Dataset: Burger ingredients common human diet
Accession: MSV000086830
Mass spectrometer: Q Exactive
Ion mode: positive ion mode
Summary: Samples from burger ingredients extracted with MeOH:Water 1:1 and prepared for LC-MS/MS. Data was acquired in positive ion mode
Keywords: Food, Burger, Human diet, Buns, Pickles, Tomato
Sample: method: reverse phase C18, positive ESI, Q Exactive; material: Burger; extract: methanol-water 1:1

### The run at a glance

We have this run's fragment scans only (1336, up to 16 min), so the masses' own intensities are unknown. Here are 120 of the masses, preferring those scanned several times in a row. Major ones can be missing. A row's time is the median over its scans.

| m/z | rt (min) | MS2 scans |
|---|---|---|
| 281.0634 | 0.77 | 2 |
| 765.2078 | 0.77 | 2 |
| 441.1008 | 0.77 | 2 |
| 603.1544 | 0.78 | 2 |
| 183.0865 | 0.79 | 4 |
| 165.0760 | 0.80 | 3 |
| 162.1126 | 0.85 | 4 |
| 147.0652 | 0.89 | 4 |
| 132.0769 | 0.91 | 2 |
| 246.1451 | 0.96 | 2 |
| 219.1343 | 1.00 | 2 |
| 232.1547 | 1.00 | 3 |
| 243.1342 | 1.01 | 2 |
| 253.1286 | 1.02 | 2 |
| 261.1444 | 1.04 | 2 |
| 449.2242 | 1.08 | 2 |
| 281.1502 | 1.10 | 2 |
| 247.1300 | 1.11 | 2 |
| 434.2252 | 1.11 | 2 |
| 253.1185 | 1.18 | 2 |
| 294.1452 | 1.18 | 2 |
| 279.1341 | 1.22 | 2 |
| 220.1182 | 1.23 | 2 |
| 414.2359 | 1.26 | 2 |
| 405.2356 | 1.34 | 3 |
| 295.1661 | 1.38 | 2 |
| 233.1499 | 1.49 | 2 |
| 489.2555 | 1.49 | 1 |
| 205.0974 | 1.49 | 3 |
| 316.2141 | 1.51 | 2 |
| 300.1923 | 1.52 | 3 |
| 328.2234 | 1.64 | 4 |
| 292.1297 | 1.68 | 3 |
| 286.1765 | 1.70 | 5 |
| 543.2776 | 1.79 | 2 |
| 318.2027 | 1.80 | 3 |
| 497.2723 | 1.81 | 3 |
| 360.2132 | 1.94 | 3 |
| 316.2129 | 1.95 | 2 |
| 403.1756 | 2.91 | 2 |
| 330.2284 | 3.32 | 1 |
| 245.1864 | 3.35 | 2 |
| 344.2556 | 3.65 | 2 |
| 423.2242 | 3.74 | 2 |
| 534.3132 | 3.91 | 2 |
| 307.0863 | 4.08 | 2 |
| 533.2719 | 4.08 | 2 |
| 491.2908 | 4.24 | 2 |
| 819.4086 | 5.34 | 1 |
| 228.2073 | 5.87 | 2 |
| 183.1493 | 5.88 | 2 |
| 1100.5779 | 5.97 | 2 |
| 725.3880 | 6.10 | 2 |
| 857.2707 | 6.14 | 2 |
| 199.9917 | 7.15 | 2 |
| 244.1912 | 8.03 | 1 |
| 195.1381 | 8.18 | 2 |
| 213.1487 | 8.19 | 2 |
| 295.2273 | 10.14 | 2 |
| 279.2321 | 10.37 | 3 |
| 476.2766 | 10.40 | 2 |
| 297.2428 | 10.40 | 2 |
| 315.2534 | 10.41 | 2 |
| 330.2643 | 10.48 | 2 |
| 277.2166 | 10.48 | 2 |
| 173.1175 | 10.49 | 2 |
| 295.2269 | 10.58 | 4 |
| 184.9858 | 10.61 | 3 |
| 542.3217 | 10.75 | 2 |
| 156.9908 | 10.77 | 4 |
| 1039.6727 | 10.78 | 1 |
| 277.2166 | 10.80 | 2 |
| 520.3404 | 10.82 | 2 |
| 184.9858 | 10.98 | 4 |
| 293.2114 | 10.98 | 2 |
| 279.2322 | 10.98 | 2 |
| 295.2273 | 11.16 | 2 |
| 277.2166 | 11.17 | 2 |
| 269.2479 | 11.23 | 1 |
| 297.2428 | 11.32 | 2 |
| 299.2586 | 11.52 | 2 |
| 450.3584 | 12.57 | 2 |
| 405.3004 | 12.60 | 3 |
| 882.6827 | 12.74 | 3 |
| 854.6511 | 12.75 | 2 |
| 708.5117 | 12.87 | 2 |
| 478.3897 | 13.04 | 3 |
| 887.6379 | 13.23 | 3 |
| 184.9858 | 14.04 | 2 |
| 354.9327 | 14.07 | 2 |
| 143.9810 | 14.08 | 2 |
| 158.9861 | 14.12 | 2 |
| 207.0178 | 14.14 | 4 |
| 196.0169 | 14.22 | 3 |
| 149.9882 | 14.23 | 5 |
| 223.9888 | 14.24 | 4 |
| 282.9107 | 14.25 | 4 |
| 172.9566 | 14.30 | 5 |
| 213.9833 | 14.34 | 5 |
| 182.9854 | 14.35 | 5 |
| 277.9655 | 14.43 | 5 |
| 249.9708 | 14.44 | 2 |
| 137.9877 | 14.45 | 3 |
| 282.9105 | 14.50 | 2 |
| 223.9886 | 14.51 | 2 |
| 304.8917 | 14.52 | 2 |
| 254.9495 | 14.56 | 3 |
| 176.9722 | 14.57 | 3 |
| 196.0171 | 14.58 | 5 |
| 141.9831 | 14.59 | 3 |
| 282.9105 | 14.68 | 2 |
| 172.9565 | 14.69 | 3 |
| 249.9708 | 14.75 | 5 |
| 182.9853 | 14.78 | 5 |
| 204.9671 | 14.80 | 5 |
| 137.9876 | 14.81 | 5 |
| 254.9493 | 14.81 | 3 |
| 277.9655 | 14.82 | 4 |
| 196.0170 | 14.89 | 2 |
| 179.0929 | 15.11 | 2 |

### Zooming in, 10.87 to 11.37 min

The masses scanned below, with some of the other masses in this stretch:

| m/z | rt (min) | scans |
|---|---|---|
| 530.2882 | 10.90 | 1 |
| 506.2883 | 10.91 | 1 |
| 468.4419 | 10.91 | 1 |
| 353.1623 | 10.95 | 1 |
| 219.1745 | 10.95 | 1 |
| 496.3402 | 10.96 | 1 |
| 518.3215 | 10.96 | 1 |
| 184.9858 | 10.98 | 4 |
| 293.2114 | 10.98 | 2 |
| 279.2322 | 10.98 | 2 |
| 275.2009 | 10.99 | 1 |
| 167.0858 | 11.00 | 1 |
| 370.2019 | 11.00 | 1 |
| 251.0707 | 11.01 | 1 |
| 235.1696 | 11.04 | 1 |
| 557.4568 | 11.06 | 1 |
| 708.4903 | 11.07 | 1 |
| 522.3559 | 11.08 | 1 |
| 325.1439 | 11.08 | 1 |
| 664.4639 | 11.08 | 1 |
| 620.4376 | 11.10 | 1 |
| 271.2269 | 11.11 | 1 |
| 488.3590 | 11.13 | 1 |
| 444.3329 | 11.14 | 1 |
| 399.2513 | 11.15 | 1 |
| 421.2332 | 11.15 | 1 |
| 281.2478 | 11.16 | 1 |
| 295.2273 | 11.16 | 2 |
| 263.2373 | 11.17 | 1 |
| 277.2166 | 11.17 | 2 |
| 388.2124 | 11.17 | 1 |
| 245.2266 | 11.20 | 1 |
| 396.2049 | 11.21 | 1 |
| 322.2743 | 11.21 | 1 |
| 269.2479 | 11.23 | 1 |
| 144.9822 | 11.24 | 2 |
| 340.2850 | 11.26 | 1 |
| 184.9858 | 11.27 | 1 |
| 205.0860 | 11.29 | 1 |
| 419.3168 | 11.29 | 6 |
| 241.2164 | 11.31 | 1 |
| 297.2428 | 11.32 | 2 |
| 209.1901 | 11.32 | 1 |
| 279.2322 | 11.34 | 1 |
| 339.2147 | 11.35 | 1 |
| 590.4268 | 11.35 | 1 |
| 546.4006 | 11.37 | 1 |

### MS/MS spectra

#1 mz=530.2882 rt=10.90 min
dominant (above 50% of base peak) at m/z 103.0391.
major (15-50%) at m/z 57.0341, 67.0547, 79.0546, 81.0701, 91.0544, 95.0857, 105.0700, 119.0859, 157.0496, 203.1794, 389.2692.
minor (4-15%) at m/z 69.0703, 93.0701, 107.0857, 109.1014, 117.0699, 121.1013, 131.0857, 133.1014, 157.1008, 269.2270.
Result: Composition C26H45NO8P+; not identified further. Confidence 0.92. Likely class: Glycerophospholipids.
Assigned peaks:
389.2692: C24H37O4+
269.2270: C20H29+
203.1794: C15H23+
157.1008: C12H13+
157.0496: C7H9O4+
133.1014: C10H13+
131.0857: C10H11+
121.1013: C9H13+
119.0859: C9H11+
117.0699: C9H9+
109.1014: C8H13+
107.0857: C8H11+
105.0700: C8H9+
103.0391: C4H7O3+
95.0857: C7H11+
93.0701: C7H9+
91.0544: C7H7+
81.0701: C6H9+
79.0546: C6H7+
69.0703: C5H9+
67.0547: C5H7+
57.0341: C3H5O+

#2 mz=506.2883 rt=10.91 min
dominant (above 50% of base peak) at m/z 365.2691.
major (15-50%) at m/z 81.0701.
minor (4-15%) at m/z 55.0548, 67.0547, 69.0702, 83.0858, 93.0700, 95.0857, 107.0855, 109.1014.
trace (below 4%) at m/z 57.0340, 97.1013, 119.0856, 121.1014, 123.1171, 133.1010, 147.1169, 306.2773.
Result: Tentative composition C24H45NO8P+. Confidence 0.90. Likely class: Glycerophospholipids.
Assigned peaks:
365.2691: C22H37O4+
109.1014: C8H13+
107.0855: C8H11+
95.0857: C7H11+
93.0700: C7H9+
83.0858: C6H11+
81.0701: C6H9+
69.0702: C5H9+
67.0547: C5H7+
55.0548: C4H7+

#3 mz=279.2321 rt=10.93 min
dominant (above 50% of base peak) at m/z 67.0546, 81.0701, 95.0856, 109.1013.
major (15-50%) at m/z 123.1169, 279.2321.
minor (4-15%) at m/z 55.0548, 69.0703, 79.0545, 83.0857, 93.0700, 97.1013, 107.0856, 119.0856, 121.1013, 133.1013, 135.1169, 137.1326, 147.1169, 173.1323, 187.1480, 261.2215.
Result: Composition C18H31O2+; not identified further. Confidence 1.00. Likely class: Fatty Acyls.
Assigned peaks:
279.2321: precursor
261.2215: C18H29O+
147.1169: C11H15+
137.1326: C10H17+
135.1169: C10H15+
133.1013: C10H13+
123.1169: C9H15+
121.1013: C9H13+
119.0856: C9H11+
109.1013: C8H13+
107.0856: C8H11+
97.1013: C7H13+
95.0856: C7H11+
93.0700: C7H9+
83.0857: C6H11+
81.0701: C6H9+
79.0545: C6H7+
69.0703: C5H9+
67.0546: C5H7+
55.0548: C4H7+

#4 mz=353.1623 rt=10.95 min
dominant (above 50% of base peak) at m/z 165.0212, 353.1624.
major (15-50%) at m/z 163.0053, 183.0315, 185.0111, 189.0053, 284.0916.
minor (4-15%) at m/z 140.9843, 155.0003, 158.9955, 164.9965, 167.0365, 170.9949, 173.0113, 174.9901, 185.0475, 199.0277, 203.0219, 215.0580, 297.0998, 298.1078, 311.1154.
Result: Reads as metal adduct ion. Confidence 0.63.

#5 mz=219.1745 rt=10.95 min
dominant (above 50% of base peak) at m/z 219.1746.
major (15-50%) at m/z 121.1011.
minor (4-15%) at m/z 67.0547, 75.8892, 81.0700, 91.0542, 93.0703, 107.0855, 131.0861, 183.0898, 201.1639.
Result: Composition C15H23O+; not identified further. Confidence 1.00.
Assigned peaks:
219.1746: precursor
201.1639: C15H21+
131.0861: C10H11+
121.1011: C9H13+
107.0855: C8H11+
93.0703: C7H9+
91.0542: C7H7+
81.0700: C6H9+
67.0547: C5H7+

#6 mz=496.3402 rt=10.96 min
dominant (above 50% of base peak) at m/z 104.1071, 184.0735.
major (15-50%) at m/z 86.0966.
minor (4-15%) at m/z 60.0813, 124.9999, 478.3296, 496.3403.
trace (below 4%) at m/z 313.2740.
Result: LPC 16:0, C24H50NO7P, [M+H]+; lysophosphatidylcholine by its class-specific fragments. The spectrum gives chain length, not branching or attachment site.
Assigned peaks:
496.3403: precursor
478.3296: C24H49NO6P+
184.0735: C5H15NO4P+
124.9999: C2H6O4P+
104.1071: C5H14NO+
86.0966: C5H12N+
60.0813: C3H10N+

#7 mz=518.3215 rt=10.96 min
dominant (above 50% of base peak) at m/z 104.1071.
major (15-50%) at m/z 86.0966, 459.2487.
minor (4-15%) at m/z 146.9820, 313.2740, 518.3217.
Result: Elutes with scan 6, and together they fit one molecule, C24H50NO7P, as [M+H]+ there and [M+Na]+ here. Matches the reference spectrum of LPC 16:0: C24H50NO7P, ion [M+Na]+. The spectrum gives chain length, not branching or attachment site. (lysophosphatidylcholine).
Assigned peaks:
518.3217: precursor
459.2487: C21H41NaO7P+
313.2740: C19H37O3+
146.9820: C2H5NaO4P+
104.1071: C5H14NO+
86.0966: C5H12N+

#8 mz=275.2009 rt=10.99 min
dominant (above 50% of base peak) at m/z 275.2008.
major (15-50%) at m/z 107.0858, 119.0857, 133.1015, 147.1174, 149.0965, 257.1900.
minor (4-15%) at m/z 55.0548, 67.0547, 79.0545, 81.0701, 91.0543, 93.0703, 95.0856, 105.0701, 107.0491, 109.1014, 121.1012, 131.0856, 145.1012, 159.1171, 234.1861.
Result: Composition C18H27O2+; not identified further. Confidence 1.00.
Assigned peaks:
275.2008: precursor
257.1900: C18H25O+
159.1171: C12H15+
149.0965: C10H13O+
147.1174: C11H15+
145.1012: C11H13+
133.1015: C10H13+
131.0856: C10H11+
121.1012: C9H13+
119.0857: C9H11+
109.1014: C8H13+
107.0858: C8H11+
107.0491: C7H7O+
105.0701: C8H9+
95.0856: C7H11+
93.0703: C7H9+
91.0543: C7H7+
81.0701: C6H9+
79.0545: C6H7+
67.0547: C5H7+
55.0548: C4H7+

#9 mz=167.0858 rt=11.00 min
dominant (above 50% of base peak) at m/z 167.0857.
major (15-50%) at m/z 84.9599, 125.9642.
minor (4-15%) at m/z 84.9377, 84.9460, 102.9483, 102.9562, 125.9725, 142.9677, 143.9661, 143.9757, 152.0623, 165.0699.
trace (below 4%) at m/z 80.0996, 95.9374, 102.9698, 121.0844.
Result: Tentative composition C13H11+. Possibly formed in the source.

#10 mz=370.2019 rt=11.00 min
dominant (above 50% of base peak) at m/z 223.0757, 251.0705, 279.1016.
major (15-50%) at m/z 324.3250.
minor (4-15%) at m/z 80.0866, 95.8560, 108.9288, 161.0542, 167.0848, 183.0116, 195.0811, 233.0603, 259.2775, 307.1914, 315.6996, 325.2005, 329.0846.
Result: Tentative composition C22H28NO4+. Some main peaks are unassigned, so the spectrum may be mixed.

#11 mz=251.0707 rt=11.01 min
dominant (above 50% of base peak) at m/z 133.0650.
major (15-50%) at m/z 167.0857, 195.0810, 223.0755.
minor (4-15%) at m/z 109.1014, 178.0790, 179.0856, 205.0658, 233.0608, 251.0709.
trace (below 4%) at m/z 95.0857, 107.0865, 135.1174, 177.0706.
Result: Composition C16H11O3+; not identified further.

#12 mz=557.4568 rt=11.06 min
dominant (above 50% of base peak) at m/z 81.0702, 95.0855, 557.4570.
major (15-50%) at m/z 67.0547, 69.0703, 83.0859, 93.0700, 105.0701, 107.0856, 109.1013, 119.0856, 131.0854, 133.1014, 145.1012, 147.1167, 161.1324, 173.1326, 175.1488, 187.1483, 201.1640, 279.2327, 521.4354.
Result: Composition C36H61O4+; not identified further. Confidence 1.00.
Assigned peaks:
557.4570: precursor
521.4354: C36H57O2+
279.2327: C18H31O2+
201.1640: C15H21+
187.1483: C14H19+
175.1488: C13H19+
173.1326: C13H17+
161.1324: C12H17+
147.1167: C11H15+
145.1012: C11H13+
133.1014: C10H13+
131.0854: C10H11+
119.0856: C9H11+
109.1013: C8H13+
107.0856: C8H11+
105.0701: C8H9+
95.0855: C7H11+
93.0700: C7H9+
83.0859: C6H11+
81.0702: C6H9+
69.0703: C5H9+
67.0547: C5H7+

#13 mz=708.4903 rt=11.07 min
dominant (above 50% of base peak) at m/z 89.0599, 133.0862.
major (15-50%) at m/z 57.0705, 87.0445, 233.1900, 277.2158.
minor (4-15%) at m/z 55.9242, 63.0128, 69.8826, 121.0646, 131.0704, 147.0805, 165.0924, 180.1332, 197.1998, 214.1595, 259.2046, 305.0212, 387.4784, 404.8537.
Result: [M+NH4]+ of C36H66O12, probably Octoxynol-11, CC(C)(C)CC(C)(C)c1ccc(OCCOCCOCCOCCOCCOCCOCCOCCOCCOCCOCCO)cc1. Confidence 0.74.
Structure candidates for C36H66O12 [M+NH4]+, most likely first:
0.74 Octoxynol-11, CC(C)(C)CC(C)(C)c1ccc(OCCOCCOCCOCCOCCOCCOCCOCCOCCOCCOCCO)cc1
0.03 CCCCCCCCc1ccc(OCCOCCOCCOCCOCCOCCOCCOCCOCCOCCOCCO)cc1
0.23 other
Assigned peaks:
277.2158: C18H29O2+ (piece *CCOCCOc1ccc(C(C)(C)CC(C)(C)C)cc1)
233.1900: C16H25O+ (piece *CCOc1ccc(C(C)(C)CC(C)(C)C)cc1)
214.1595: C15H20N+
147.0805: C10H11O+
133.0862: C6H13O3+ (piece *CCOCCOCCO)
131.0704: C6H11O3+
121.0646: C8H9O+
89.0599: C4H9O2+ (piece *CCOCCO)
87.0445: C4H7O2+
57.0705: C4H9+ (piece *C(C)(C)C)

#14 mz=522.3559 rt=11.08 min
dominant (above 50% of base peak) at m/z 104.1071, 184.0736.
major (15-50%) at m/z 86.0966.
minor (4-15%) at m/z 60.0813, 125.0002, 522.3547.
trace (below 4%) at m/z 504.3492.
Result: Fragments are those of a lysophosphatidylcholine. Mass fits LPC 18:1, C26H52NO7P, as [M+H]+.
Assigned peaks:
522.3547: precursor
184.0736: C5H15NO4P+
125.0002: C2H6O4P+
104.1071: C5H14NO+
86.0966: C5H12N+
60.0813: C3H10N+

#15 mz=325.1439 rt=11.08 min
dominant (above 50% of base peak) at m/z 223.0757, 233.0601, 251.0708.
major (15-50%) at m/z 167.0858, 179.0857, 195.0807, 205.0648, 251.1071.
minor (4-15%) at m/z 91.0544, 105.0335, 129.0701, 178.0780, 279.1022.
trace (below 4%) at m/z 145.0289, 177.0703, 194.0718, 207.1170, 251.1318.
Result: C20H21O4+; most likely C20H20O4 as [M+H]+. No structure assigned. Confidence 0.97.
Structure candidates for C20H20O4 [M+H]+, most likely first:
0.34 diethyl (E)-2,3-diphenylbut-2-enedioate, CCOC(=O)C(=C(C(=O)OCC)c1ccccc1)c1ccccc1
0.66 other
Assigned peaks:
279.1022: C18H15O3+
251.1071: C17H15O2+
251.0708: C16H11O3+
223.0757: C15H11O2+
205.0648: C15H9O+
195.0807: C14H11O+
179.0857: C14H11+
167.0858: C13H11+
129.0701: C10H9+
105.0335: C7H5O+
91.0544: C7H7+

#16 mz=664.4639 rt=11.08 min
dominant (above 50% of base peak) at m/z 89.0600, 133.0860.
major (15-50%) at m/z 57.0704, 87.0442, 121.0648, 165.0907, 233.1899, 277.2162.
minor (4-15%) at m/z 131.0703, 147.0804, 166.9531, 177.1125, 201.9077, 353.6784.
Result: C34H66NO11+; most likely C34H62O11 as [M+NH4]+. No structure assigned. Confidence 0.97.
Structure candidates for C34H62O11 [M+NH4]+, most likely first:
0.48 Oxtoxynol-10, CC(C)(C)CC(C)(C)c1ccc(OCCOCCOCCOCCOCCOCCOCCOCCOCCOCCO)cc1
0.10 CCCCCCCCc1ccc(OCCOCCOCCOCCOCCOCCOCCOCCOCCOCCO)cc1
0.42 other
Assigned peaks:
277.2162: C18H29O2+
233.1899: C16H25O+
177.1125: C8H17O4+
165.0907: C10H13O2+
147.0804: C10H11O+
133.0860: C6H13O3+
131.0703: C6H11O3+
121.0648: C8H9O+
89.0600: C4H9O2+
87.0442: C4H7O2+
57.0704: C4H9+

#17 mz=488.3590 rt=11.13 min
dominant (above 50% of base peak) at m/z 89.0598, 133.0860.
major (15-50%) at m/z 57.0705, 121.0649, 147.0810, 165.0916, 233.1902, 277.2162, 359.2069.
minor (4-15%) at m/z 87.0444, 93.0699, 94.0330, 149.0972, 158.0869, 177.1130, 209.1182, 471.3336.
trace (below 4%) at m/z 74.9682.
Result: [M+NH4]+ of C26H46O7, probably CC(C)(C)CC(C)(C)c1ccc(OCCOCCOCCOCCOCCOCCO)cc1. Confidence 0.78. Likely class: Benzene and substituted derivatives.
Structure candidates for C26H46O7 [M+NH4]+, most likely first:
0.78 CC(C)(C)CC(C)(C)c1ccc(OCCOCCOCCOCCOCCOCCO)cc1
0.22 other
Assigned peaks:
471.3336: C26H47O7+
359.2069: C18H31O7+ (piece *c1ccc(OCCOCCOCCOCCOCCOCCO)cc1)
233.1902: C16H25O+ (piece *CCOc1ccc(C(C)(C)CC(C)(C)C)cc1)
209.1182: C12H17O3+
165.0916: C10H13O2+
149.0972: C10H13O+
147.0810: C10H11O+
121.0649: C8H9O+
93.0699: C7H9+
87.0444: C4H7O2+
57.0705: C4H9+ (piece *C(C)(C)C)

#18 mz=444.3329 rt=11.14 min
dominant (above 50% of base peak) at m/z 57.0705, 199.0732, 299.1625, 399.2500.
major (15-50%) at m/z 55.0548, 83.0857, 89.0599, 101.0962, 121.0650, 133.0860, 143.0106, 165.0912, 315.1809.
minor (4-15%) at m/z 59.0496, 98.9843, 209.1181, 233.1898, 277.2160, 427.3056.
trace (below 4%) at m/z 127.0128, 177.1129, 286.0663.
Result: Composition C24H46NO6+; not identified further. Confidence 1.00.
Assigned peaks:
427.3056: C24H43O6+
315.1809: C16H27O6+
233.1898: C16H25O+
209.1181: C12H17O3+
165.0912: C10H13O2+
121.0650: C8H9O+
101.0962: C6H13O+
83.0857: C6H11+
59.0496: C3H7O+
57.0705: C4H9+
55.0548: C4H7+

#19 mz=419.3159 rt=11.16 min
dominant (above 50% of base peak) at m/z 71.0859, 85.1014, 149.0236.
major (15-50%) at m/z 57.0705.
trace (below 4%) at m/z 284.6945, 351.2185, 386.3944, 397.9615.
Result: Tentative formulas, best first: C26H43O4+, score 0.88. The first would be C26H42O4 as [M+H]+. Assuming C26H43O4+: assigned product ions: 149.0236 C8H5O3+, 85.1014 C6H13+, 71.0859 C5H11+, 57.0705 C4H9+.

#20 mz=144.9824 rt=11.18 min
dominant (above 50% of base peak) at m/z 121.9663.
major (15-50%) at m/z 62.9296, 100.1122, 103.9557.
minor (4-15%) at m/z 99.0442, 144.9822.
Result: Reads as inorganic or metal-containing ion. Confidence 0.80.

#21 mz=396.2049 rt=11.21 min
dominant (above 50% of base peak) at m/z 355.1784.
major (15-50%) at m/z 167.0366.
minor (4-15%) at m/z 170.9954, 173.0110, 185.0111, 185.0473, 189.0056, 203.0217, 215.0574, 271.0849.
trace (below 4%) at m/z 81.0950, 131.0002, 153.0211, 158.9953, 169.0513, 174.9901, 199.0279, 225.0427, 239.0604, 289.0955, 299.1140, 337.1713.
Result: Reads as metal adduct ion. Confidence 0.59.

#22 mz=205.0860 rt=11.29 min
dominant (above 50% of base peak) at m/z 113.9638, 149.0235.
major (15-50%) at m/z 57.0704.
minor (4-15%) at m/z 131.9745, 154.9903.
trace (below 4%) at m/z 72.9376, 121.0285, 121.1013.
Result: [M+H-H2O]+ of C12H14O4, probably Monobutyl phthalate, CCCCOC(=O)c1ccccc1C(=O)O. Confidence 0.74. Likely class: Benzene and substituted derivatives.
Structure candidates for C12H14O4 [M+H-H2O]+, most likely first:
0.74 Monobutyl phthalate, CCCCOC(=O)c1ccccc1C(=O)O
0.26 other
Assigned peaks:
149.0235: C8H5O3+ (piece *C(=O)c1ccccc1C(=O)O)
57.0704: C4H9+ (piece *CCCC)

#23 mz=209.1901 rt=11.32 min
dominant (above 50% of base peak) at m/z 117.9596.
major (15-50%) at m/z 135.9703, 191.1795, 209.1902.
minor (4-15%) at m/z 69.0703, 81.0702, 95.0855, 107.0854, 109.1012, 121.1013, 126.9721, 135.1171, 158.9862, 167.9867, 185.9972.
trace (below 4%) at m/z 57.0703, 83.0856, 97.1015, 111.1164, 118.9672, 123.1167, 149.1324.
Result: Tentative composition C14H25O+. Some main peaks are unassigned, so the spectrum may be mixed.

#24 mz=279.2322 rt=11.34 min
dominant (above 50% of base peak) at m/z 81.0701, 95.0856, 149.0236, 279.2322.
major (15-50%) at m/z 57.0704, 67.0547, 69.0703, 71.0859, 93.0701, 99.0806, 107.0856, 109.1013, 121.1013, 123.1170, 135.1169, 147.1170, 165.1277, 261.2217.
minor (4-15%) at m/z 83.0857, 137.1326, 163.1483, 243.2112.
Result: Composition C18H31O2+; not identified further. Confidence 1.00. Likely class: Fatty Acyls.
Assigned peaks:
279.2322: precursor
261.2217: C18H29O+
243.2112: C18H27+
165.1277: C11H17O+
163.1483: C12H19+
147.1170: C11H15+
137.1326: C10H17+
135.1169: C10H15+
123.1170: C9H15+
121.1013: C9H13+
109.1013: C8H13+
107.0856: C8H11+
99.0806: C6H11O+
95.0856: C7H11+
93.0701: C7H9+
83.0857: C6H11+
81.0701: C6H9+
71.0859: C5H11+
69.0703: C5H9+
67.0547: C5H7+
57.0704: C4H9+

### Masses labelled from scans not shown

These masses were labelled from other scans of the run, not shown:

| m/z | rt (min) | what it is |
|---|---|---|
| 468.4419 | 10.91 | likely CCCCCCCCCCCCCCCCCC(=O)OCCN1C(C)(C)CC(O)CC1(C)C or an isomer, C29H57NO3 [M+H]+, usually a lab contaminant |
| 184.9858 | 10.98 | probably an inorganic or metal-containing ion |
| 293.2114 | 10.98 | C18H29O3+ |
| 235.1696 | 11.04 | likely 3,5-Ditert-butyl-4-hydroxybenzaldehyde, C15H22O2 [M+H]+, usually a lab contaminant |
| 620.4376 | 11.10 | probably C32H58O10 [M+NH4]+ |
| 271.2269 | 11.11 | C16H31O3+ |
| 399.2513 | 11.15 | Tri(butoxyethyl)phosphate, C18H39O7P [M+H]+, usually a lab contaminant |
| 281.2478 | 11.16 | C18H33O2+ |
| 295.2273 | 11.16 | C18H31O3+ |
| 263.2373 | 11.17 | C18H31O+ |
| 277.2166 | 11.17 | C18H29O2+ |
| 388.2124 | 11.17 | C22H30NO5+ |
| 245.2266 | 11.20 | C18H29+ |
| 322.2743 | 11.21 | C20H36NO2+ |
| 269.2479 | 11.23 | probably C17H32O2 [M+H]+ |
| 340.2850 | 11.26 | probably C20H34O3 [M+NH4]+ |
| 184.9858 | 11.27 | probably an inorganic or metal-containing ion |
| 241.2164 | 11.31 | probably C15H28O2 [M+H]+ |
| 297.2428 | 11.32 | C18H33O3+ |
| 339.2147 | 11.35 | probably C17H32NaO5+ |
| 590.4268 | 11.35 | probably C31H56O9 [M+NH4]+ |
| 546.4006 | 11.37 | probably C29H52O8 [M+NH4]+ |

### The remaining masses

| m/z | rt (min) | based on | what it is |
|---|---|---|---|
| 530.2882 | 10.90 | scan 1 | C26H45NO8P+ |
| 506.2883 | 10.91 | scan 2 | tentatively C24H45NO8P+ |
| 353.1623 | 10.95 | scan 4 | probably a metal adduct ion |
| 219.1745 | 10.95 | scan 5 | C15H23O+ |
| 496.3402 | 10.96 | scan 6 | LPC 16:0, C24H50NO7P [M+H]+ |
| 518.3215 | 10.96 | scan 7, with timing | probably [M+Na]+ of the molecule that gives 496.3402 (LPC 16:0) |
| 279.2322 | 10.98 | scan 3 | C18H31O2+ |
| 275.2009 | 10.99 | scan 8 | C18H27O2+ |
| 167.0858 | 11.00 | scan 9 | tentatively C13H11+ |
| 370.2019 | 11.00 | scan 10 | tentatively C22H28NO4+ (the spectrum may be mixed) |
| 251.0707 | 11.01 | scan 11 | probably C16H11O3+ |
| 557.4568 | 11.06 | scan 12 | C36H61O4+ |
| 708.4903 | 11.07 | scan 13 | likely Octoxynol-11, C36H66O12 [M+NH4]+, usually a lab contaminant |
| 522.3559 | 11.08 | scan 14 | LPC 18:1, C26H52NO7P [M+H]+ |
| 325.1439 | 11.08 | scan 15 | probably C20H20O4 [M+H]+ |
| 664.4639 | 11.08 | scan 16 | probably C34H62O11 [M+NH4]+ |
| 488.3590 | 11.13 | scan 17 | likely CC(C)(C)CC(C)(C)c1ccc(OCCOCCOCCOCCOCCOCCO)cc1, C26H46O7 [M+NH4]+, usually a lab contaminant |
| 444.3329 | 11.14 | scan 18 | C24H46NO6+ |
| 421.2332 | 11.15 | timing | probably [M+Na]+ of the molecule that gives 399.2513 (Tri(butoxyethyl)phosphate), usually a lab contaminant |
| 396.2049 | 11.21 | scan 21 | probably a metal adduct ion |
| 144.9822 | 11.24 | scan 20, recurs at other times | probably an inorganic or metal-containing ion (perhaps background, or a peak's tail) |
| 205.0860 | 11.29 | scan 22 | likely Monobutyl phthalate, C12H14O4 [M+H-H2O]+, usually a lab contaminant |
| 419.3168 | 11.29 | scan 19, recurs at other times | unknown (perhaps background, or a peak's tail) |
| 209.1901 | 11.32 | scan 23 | tentatively C14H25O+ (the spectrum may be mixed) |
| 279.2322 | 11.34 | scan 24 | C18H31O2+ |

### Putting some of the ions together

- At 10.96 min, 2 masses probably come from one molecule, LPC 16:0 (C24H50NO7P): 496.3402 [M+H]+ and 518.3215 [M+Na]+.
- At 11.15 min, 2 masses probably come from one molecule, Tri(butoxyethyl)phosphate (C18H39O7P), usually a lab contaminant: 399.2513 [M+H]+ and 421.2332 [M+Na]+.